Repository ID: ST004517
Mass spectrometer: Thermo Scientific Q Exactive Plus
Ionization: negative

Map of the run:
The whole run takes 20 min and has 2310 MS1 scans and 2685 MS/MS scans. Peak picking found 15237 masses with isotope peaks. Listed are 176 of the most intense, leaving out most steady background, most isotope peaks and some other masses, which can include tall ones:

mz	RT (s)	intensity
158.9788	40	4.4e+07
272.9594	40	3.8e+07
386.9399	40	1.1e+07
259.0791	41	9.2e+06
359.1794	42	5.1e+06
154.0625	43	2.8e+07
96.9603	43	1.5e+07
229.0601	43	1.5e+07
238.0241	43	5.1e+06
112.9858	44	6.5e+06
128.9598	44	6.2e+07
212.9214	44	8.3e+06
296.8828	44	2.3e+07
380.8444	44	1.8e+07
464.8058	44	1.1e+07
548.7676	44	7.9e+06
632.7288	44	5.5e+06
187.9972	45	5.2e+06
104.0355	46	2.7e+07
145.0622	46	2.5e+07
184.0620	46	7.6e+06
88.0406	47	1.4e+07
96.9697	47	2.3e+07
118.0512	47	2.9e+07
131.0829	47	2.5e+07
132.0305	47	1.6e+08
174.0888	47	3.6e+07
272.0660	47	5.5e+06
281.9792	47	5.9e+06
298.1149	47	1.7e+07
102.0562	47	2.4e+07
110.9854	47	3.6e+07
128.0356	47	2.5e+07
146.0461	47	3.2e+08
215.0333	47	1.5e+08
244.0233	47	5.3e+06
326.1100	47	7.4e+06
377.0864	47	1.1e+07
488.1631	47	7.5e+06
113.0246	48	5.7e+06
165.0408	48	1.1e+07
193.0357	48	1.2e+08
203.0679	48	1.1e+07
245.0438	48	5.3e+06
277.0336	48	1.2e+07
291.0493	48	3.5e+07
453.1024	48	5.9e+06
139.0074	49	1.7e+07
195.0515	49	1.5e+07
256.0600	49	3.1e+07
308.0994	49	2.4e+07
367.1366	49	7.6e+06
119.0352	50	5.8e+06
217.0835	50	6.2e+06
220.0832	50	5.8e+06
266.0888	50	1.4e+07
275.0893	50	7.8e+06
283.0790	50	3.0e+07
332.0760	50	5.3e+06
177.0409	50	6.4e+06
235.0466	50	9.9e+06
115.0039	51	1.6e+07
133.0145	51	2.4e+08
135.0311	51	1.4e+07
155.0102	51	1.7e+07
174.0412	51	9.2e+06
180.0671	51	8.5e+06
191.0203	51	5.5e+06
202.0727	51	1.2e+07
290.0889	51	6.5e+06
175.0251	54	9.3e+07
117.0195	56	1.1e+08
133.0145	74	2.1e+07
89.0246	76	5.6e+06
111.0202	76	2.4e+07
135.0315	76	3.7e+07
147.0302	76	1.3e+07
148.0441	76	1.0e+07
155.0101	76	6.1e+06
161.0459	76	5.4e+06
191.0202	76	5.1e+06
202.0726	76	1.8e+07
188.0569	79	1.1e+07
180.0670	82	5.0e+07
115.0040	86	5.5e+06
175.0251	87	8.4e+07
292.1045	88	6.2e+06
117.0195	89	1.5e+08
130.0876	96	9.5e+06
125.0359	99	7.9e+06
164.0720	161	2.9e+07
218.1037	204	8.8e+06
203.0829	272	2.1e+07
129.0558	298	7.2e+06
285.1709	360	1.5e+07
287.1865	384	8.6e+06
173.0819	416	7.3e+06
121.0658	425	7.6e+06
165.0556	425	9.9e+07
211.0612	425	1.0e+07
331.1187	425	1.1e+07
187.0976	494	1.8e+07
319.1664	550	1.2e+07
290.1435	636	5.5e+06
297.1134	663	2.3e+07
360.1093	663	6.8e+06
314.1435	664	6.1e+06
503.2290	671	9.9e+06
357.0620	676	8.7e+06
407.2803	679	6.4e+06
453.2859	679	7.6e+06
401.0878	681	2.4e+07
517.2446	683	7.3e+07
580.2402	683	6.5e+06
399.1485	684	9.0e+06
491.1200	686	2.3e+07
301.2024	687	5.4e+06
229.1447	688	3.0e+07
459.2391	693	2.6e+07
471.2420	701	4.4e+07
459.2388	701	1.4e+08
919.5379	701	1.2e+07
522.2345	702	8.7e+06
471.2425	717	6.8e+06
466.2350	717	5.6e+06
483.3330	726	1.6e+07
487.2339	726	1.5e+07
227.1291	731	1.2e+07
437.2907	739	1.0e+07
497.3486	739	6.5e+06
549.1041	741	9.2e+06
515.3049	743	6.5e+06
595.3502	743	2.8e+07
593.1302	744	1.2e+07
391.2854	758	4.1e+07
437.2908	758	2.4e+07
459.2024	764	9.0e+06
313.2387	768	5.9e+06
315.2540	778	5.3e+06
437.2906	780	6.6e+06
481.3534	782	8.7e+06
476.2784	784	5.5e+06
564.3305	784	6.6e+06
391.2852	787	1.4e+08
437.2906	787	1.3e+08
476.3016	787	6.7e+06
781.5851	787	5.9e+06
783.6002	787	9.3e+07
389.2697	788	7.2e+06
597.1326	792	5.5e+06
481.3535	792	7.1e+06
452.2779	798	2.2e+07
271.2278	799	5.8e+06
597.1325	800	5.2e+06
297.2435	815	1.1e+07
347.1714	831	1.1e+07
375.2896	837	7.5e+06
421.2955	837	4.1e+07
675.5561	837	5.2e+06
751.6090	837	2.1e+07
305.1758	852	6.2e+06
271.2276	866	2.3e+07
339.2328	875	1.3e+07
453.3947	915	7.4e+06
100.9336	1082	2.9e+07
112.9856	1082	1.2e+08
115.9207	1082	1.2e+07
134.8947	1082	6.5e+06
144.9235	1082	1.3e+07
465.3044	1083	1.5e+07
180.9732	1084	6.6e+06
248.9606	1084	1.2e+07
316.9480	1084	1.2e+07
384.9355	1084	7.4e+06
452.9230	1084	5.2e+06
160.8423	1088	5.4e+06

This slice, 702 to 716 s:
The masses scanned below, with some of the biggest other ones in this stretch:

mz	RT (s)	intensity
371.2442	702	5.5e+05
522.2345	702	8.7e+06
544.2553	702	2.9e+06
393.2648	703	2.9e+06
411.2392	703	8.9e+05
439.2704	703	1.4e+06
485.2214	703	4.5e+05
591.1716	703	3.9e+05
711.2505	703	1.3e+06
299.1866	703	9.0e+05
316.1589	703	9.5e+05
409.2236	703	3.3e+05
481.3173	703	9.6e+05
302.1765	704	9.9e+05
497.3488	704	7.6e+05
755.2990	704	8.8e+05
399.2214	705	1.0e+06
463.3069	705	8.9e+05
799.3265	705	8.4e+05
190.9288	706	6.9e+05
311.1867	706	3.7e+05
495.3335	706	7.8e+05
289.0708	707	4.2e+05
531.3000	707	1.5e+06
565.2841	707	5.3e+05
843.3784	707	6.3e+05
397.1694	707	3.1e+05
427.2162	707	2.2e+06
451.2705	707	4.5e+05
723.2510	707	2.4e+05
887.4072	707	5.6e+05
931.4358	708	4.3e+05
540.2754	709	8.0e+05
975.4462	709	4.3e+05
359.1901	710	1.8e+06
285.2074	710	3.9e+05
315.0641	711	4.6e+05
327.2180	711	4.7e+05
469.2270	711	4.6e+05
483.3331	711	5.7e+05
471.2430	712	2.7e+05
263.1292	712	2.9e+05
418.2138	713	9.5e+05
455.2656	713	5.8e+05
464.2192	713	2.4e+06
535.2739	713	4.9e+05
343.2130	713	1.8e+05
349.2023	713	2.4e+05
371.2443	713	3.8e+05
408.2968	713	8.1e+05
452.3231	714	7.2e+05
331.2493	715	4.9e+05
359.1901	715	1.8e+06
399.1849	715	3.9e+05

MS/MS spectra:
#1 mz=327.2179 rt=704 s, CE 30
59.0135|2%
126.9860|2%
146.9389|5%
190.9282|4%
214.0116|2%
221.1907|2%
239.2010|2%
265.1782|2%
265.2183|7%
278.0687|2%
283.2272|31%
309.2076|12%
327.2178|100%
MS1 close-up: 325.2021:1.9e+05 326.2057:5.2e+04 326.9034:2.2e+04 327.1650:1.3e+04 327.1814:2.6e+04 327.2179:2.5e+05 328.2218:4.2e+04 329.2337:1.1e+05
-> Likely formula C18H32O5 ([M-H]-, ion C18H31O5-).
Possible structures for C18H32O5 [M-H]- (probability):
- 0.12 O=C(O)CCCCCCCC1OC1CCCCCCCC(=O)O
- 0.88 not listed
Assigned peaks:
- 327.2178: C18H31O5- (precursor)
- 309.2076: C18H29O4- (loss of H2O)
- 283.2272: C17H31O3- (loss of CO2)
- 265.2183: C17H29O2- (loss of CH2O3)
- 239.2010: C15H27O2- (loss of C3H4O3)
- 221.1907: C15H25O-
- 59.0135: C2H3O2-

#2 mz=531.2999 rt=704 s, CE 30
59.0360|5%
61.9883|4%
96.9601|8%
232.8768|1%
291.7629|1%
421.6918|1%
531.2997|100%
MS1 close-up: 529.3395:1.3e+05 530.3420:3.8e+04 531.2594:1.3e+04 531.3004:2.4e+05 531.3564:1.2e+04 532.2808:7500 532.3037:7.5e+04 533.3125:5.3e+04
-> Tentative composition C27H47O8S-. This ion alone may not settle the call.

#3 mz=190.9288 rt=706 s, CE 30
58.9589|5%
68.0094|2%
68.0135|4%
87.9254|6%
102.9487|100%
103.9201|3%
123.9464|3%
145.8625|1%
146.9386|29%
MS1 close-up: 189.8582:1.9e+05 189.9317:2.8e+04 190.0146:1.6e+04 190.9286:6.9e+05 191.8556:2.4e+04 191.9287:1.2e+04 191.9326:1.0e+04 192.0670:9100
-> Reads as inorganic or metal-containing ion.

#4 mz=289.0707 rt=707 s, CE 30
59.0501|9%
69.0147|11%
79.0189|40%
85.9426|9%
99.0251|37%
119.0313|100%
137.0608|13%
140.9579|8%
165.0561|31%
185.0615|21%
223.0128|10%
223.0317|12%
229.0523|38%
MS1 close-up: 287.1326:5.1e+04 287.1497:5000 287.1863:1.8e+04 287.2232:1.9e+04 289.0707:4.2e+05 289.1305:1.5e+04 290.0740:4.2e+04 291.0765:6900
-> Tentative composition C15H13O6-. This ion alone may not settle the call.

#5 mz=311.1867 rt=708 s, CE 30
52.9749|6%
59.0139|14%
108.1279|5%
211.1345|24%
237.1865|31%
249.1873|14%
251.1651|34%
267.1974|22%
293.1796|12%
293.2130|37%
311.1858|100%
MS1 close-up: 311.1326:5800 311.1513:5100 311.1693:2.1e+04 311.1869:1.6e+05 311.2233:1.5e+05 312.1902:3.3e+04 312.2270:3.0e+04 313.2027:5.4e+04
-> Composition C17H27O5-; not identified further. The spectrum may be mixed.
Assigned peaks:
- 311.1858: C17H27O5- (precursor)
- 267.1974: C16H27O3- (loss of CO2)
- 251.1651: C15H23O3- (loss of C2H4O2)
- 237.1865: C15H25O2- (loss of C2H2O3)
- 211.1345: C12H19O3-
- 59.0139: C2H3O2-

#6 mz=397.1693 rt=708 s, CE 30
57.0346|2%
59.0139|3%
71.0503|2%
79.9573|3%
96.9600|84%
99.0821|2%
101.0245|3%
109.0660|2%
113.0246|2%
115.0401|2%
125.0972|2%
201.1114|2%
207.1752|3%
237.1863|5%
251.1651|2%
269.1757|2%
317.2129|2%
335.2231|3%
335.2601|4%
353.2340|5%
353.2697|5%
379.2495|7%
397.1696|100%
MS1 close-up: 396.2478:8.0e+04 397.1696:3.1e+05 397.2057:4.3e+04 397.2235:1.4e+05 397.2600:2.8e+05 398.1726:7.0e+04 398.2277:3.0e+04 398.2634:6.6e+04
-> Tentative composition C20H29O6S-. The spectrum may be mixed.
Possible structures for C20H30O6S [M-H]- (probability):
- 0.12 CC1(CCOS(=O)(=O)O)C=C2C=CC3C(C)(C(=O)O)CCCC3(C)C2CC1
- 0.05 CC12CCC(OS(=O)(=O)O)C=C1CCC1C2CCC2(C)C(C(=O)O)CCC12
- 0.83 not listed
Assigned peaks:
- 397.1696: C20H29O6S- (precursor)
- 237.1863: C15H25O2-
- 96.9600: HO4S-

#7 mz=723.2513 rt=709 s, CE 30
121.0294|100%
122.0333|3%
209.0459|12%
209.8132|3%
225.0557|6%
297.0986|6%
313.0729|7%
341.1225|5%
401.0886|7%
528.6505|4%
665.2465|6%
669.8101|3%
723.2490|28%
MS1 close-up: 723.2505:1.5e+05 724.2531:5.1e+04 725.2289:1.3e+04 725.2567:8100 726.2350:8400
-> Likely formula C34H44O17 ([M-H]-, ion C34H43O17-).
Assigned peaks:
- 723.2490: C34H43O17- (precursor)
- 665.2465: C32H41O15- (loss of C2H2O2)
- 401.0886: C20H17O9-
- 341.1225: C16H21O8-
- 313.0729: C17H13O6-
- 297.0986: C14H17O7-
- 225.0557: C14H9O3-
- 209.0459: C10H9O5-
- 121.0294: C7H5O2-

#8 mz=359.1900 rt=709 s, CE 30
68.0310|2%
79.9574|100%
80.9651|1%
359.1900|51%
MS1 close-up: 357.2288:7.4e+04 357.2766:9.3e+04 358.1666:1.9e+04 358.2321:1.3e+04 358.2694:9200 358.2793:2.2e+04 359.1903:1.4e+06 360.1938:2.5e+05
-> Likely formula C18H32O5S ([M-H]-, ion C18H31O5S-).
Possible structures for C18H32O5S [M-H]- (probability):
- 0.47 12-sulfooctadeca-9,12-dienoic acid, CCCCCC=C(CC=CCCCCCCCC(=O)O)S(=O)(=O)O
- 0.05 OOOSCCOCCCCCOCC12CC3CC(CC(C3)C1)C2
- 0.48 not listed

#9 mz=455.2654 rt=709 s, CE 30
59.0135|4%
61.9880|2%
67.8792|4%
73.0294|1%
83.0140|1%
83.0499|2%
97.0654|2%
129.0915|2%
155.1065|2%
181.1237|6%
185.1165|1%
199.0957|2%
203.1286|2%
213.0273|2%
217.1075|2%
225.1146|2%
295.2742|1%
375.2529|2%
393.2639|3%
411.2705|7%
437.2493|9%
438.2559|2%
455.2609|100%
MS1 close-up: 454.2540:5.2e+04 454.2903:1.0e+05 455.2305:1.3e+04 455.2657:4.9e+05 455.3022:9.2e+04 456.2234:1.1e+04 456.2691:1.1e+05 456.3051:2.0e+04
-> No confident match or formula.

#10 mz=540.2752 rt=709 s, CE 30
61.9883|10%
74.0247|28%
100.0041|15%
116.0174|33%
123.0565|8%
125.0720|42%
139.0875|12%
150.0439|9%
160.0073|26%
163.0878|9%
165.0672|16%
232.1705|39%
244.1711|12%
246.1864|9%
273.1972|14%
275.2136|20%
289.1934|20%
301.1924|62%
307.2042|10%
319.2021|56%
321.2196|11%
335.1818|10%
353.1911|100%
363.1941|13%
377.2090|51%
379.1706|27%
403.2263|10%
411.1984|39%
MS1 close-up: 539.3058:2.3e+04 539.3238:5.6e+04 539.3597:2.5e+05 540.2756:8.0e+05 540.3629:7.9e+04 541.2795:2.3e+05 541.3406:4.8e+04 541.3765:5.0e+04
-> Formula candidates: C26H42N3O7S-, score 0.57. Assuming C26H42N3O7S-: assigned ions: 403.2263 C19H35N2O5S-, 379.1706 C19H27N2O4S-, 377.2090 C20H29N2O5-, 353.1911 C18H29N2O3S-, 335.1818 C14H27N2O7-, 321.2196 C18H29N2O3-, 319.2021 C18H27N2O3-, 301.1924 C18H25N2O2-, 289.1934 C17H25N2O2-, 275.2136 C17H27N2O-, 273.1972 C17H25N2O-, 246.1864 C16H24NO-, 244.1711 C16H22NO-, 232.1705 C15H22NO-, 165.0672 C8H9N2O2-, 163.0878 C9H11N2O-, 160.0073 C5H6NO3S-, 139.0875 C7H11N2O-, 125.0720 C6H9N2O-, 123.0565 C6H7N2O-, 116.0174 C4H6NOS-, 100.0041 C3H2NO3-, 74.0247 C2H4NO2-.

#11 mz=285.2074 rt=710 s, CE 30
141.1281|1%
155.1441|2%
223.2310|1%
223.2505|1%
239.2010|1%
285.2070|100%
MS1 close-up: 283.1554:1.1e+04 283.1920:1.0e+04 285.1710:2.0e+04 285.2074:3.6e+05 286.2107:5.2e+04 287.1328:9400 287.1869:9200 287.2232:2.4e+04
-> Composition C16H29O4-; not identified further.
Assigned peaks:
- 285.2070: C16H29O4- (precursor)
- 239.2010: C15H27O2- (loss of CH2O2)
- 155.1441: C10H19O-
- 141.1281: C9H17O-

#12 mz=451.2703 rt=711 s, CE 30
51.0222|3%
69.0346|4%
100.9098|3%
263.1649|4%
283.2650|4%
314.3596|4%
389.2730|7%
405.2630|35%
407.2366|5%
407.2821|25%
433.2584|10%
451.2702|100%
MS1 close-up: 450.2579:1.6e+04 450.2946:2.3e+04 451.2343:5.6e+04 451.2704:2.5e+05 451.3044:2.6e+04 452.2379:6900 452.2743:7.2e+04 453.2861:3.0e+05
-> Composition C25H39O7-; not identified further.
Assigned peaks:
- 451.2702: C25H39O7- (precursor)
- 433.2584: C25H37O6- (loss of H2O)
- 407.2821: C24H39O5- (loss of CO2)
- 405.2630: C24H37O5- (loss of CH2O2)
- 283.2650: C18H35O2-
- 263.1649: C16H23O3-
- 69.0346: C4H5O-

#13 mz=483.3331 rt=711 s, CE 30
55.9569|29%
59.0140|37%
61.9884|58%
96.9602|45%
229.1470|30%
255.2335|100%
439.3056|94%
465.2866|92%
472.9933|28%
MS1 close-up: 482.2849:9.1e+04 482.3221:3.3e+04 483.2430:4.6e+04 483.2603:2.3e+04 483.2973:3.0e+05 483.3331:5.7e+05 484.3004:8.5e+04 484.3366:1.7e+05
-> Tentative composition C27H47O7-.

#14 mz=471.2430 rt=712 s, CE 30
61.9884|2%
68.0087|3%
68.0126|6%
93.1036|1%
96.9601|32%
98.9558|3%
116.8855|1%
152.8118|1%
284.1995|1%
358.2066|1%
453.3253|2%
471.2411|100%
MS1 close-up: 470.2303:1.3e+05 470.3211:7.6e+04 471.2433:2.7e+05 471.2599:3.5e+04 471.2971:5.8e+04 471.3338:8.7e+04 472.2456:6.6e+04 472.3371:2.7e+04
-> Likely formula C24H40O7S ([M-H]-, ion C24H39O7S-). A better scan would help confirm this.
Possible structures for C24H40O7S [M-H]- (probability):
- 0.23 Ursodeoxycholic acid 3-sulfate, CC(CCC(=O)O)C1CCC2C3C(O)CC4CC(OS(=O)(=O)O)CCC4(C)C3CCC12C
- 0.10 CC(CCC(=O)O)C1CCC2C3CCC4CC(O)(OS(=O)(=O)O)CCC4(C)C3CCC12C
- 0.06 Chenodeoxycholic acid sulfate, CC(CCC(=O)O)C1CCC2C3C(OS(=O)(=O)O)CC4CC(O)CCC4(C)C3CCC12C
- 0.05 3-Ketopetromyzonol sulfate, CC(CCCOS(=O)(=O)O)C1CCC2C3C(O)CC4CC(=O)CCC4(C)C3CC(O)C12C
- 0.05 deoxycholic acid sulfate, CC(CCC(=O)OS(=O)(=O)O)C1CCC2C3C(O)CC4CCCCC4(C)C3CC(O)C12C
- 0.51 not listed
Assigned peaks:
- 471.2411: C24H39O7S- (precursor)
- 96.9601: HO4S-

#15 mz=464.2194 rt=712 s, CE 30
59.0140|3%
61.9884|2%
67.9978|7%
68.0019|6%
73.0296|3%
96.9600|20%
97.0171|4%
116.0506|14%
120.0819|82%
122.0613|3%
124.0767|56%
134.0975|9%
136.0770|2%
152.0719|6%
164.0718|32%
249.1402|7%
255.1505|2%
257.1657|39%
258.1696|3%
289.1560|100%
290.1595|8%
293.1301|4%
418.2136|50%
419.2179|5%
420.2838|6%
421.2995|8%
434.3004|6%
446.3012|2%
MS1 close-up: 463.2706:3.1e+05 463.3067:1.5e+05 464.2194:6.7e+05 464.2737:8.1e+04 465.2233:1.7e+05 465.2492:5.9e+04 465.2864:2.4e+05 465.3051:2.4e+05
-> Composition C26H30N3O5-; not identified further.
Assigned peaks:
- 418.2136: C25H28N3O3- (loss of CH2O2)
- 289.1560: C16H21N2O3-
- 257.1657: C16H21N2O-
- 249.1402: C17H17N2-
- 164.0718: C9H10NO2-
- 152.0719: C8H10NO2-
- 134.0975: C9H12N-
- 124.0767: C7H10NO-
- 120.0819: C8H10N-
- 116.0506: C8H6N-

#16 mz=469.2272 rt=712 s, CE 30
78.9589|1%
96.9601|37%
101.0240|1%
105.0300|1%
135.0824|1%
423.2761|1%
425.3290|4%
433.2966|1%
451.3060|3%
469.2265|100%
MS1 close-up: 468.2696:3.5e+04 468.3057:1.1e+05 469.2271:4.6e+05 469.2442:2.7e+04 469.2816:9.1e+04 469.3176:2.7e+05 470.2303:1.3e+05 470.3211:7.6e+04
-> Tentative composition C24H37O7S-. A better scan would help confirm this.
Assigned peaks:
- 469.2265: C24H37O7S- (precursor)
- 96.9601: HO4S-

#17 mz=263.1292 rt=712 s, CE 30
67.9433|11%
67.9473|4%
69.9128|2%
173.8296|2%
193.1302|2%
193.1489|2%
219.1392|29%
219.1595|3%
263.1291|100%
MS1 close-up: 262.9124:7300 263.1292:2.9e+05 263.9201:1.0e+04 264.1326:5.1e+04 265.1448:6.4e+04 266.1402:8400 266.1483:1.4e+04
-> Composition C15H19O4-; not identified further.
Possible structures for C15H20O4 [M-H]- (probability):
- 0.47 Gamma-CEHC, Cc1c(O)cc2c(c1C)OC(C)(CCC(=O)O)CC2
- 0.53 not listed
Assigned peaks:
- 263.1291: C15H19O4- (precursor)
- 219.1392: C14H19O2- (loss of CO2)

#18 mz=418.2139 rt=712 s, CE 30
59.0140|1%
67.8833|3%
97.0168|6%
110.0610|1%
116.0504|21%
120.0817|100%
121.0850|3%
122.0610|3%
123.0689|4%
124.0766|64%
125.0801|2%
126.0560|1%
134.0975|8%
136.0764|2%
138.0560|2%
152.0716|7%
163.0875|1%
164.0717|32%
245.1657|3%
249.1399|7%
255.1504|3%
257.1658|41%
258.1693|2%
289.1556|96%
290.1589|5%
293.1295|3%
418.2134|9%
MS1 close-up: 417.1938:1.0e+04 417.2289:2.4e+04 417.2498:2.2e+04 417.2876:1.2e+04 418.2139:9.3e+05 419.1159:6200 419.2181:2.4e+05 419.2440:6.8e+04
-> Elutes with scan 15, which has this ion among its fragments, so it may be a piece formed before the scan. Going by this scan only: Likely formula C25H29N3O3 ([M-H]-, ion C25H28N3O3-).
Assigned peaks:
- 418.2134: C25H28N3O3- (precursor)
- 289.1556: C16H21N2O3-
- 257.1658: C16H21N2O-
- 249.1399: C17H17N2-
- 164.0717: C9H10NO2-
- 152.0716: C8H10NO2-
- 134.0975: C9H12N-
- 124.0766: C7H10NO-
- 120.0817: C8H10N-
- 116.0504: C8H6N-

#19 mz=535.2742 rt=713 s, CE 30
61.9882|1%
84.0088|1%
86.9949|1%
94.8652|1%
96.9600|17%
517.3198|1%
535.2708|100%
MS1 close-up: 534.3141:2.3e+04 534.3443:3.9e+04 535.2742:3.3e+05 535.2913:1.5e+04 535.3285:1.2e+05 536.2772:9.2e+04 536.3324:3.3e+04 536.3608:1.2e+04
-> Likely formula C27H46O7S ([M+Na-2H]-, ion C27H44NaO7S-). This ion alone may not settle the call.
Assigned peaks:
- 535.2708: C27H44NaO7S- (precursor)
- 96.9600: HO4S-

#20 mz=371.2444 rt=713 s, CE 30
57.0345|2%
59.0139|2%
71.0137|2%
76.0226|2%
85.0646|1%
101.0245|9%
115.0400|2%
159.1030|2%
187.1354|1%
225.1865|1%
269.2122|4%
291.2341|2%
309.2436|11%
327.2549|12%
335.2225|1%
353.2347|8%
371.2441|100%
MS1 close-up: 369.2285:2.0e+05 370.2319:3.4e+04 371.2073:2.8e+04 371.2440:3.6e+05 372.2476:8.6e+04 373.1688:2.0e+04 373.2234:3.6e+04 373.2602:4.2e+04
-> Likely formula C20H36O6 ([M-H]-, ion C20H35O6-).
Assigned peaks:
- 371.2441: C20H35O6- (precursor)
- 353.2347: C20H33O5- (loss of H2O)
- 335.2225: C20H31O4- (loss of 2 H2O)
- 327.2549: C19H35O4- (loss of CO2)
- 309.2436: C19H33O3- (loss of CH2O3)
- 291.2341: C19H31O2- (loss of CH4O4)
- 269.2122: C16H29O3-
- 225.1865: C14H25O2-
- 159.1030: C8H15O3-
- 115.0400: C5H7O3-
- 101.0245: C4H5O3-
- 71.0137: C3H3O2-
- 59.0139: C2H3O2-
- 57.0345: C3H5O-

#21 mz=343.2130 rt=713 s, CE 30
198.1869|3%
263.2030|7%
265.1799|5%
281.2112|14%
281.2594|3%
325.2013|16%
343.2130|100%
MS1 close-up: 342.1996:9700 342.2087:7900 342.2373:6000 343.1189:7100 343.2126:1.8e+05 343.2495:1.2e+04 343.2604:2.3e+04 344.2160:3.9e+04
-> Likely formula C18H32O6 ([M-H]-, ion C18H31O6-).
Assigned peaks:
- 343.2130: C18H31O6- (precursor)
- 325.2013: C18H29O5- (loss of H2O)
- 281.2112: C17H29O3- (loss of CH2O3)
- 265.1799: C16H25O3- (loss of C2H6O3)

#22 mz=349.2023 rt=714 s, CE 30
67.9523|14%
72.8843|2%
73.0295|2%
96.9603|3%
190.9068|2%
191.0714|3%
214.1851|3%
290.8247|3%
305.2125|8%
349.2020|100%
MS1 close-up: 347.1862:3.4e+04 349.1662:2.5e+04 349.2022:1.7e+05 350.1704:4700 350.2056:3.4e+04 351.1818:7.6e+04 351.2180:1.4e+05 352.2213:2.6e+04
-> Tentative composition C20H29O5-.

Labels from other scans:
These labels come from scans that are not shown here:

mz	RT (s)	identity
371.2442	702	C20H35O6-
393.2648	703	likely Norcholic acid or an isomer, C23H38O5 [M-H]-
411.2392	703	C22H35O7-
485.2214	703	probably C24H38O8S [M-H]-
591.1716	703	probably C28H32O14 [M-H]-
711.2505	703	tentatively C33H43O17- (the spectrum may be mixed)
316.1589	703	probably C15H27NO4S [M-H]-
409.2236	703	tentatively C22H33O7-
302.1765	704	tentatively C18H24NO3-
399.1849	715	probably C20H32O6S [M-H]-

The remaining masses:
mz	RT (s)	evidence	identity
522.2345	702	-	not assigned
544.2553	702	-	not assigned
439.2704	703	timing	probably [M+HCOO]- of the molecule that gives 393.2648 (likely Norcholic acid or an isomer)
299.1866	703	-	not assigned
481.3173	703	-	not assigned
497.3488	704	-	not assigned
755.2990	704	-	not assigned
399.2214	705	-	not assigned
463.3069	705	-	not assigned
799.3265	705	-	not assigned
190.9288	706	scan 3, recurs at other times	probably an inorganic or metal-containing ion (perhaps background, or a peak's tail)
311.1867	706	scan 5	C17H27O5- (the spectrum may be mixed)
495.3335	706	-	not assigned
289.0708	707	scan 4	tentatively C15H13O6-
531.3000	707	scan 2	tentatively C27H47O8S-
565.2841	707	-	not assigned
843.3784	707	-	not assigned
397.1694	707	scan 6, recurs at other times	tentatively C20H29O6S- (the spectrum may be mixed) (perhaps background, or a peak's tail)
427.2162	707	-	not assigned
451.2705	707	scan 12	C25H39O7-
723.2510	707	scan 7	probably C34H44O17 [M-H]-
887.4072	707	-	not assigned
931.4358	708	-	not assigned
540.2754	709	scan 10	not assigned
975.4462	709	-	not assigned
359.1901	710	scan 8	probably C18H32O5S [M-H]-
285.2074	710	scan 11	C16H29O4-
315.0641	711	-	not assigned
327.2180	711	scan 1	probably C18H32O5 [M-H]-
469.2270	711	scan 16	tentatively C24H37O7S-
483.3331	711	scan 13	tentatively C27H47O7-
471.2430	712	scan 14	probably C24H40O7S [M-H]-
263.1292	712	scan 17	C15H19O4-
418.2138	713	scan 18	probably C25H29N3O3 [M-H]-
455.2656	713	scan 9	not assigned
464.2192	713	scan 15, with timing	probably [M+HCOO]- of the molecule that gives 418.2138 (C25H29N3O3)
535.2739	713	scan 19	probably C27H46O7S [M+Na-2H]-
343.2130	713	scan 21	probably C18H32O6 [M-H]-
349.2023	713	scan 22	tentatively C20H29O5-
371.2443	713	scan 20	probably C20H36O6 [M-H]-
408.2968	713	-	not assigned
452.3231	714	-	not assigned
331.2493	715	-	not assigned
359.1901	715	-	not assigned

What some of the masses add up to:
- At 703 s, 2 masses probably come from one molecule, likely Norcholic acid or an isomer (C23H38O5): 393.2648 [M-H]- and 439.2704 [M+HCOO]-.
- At 713 s, 2 masses probably come from one molecule, C25H29N3O3: 418.2138 [M-H]- and 464.2192 [M+HCOO]-.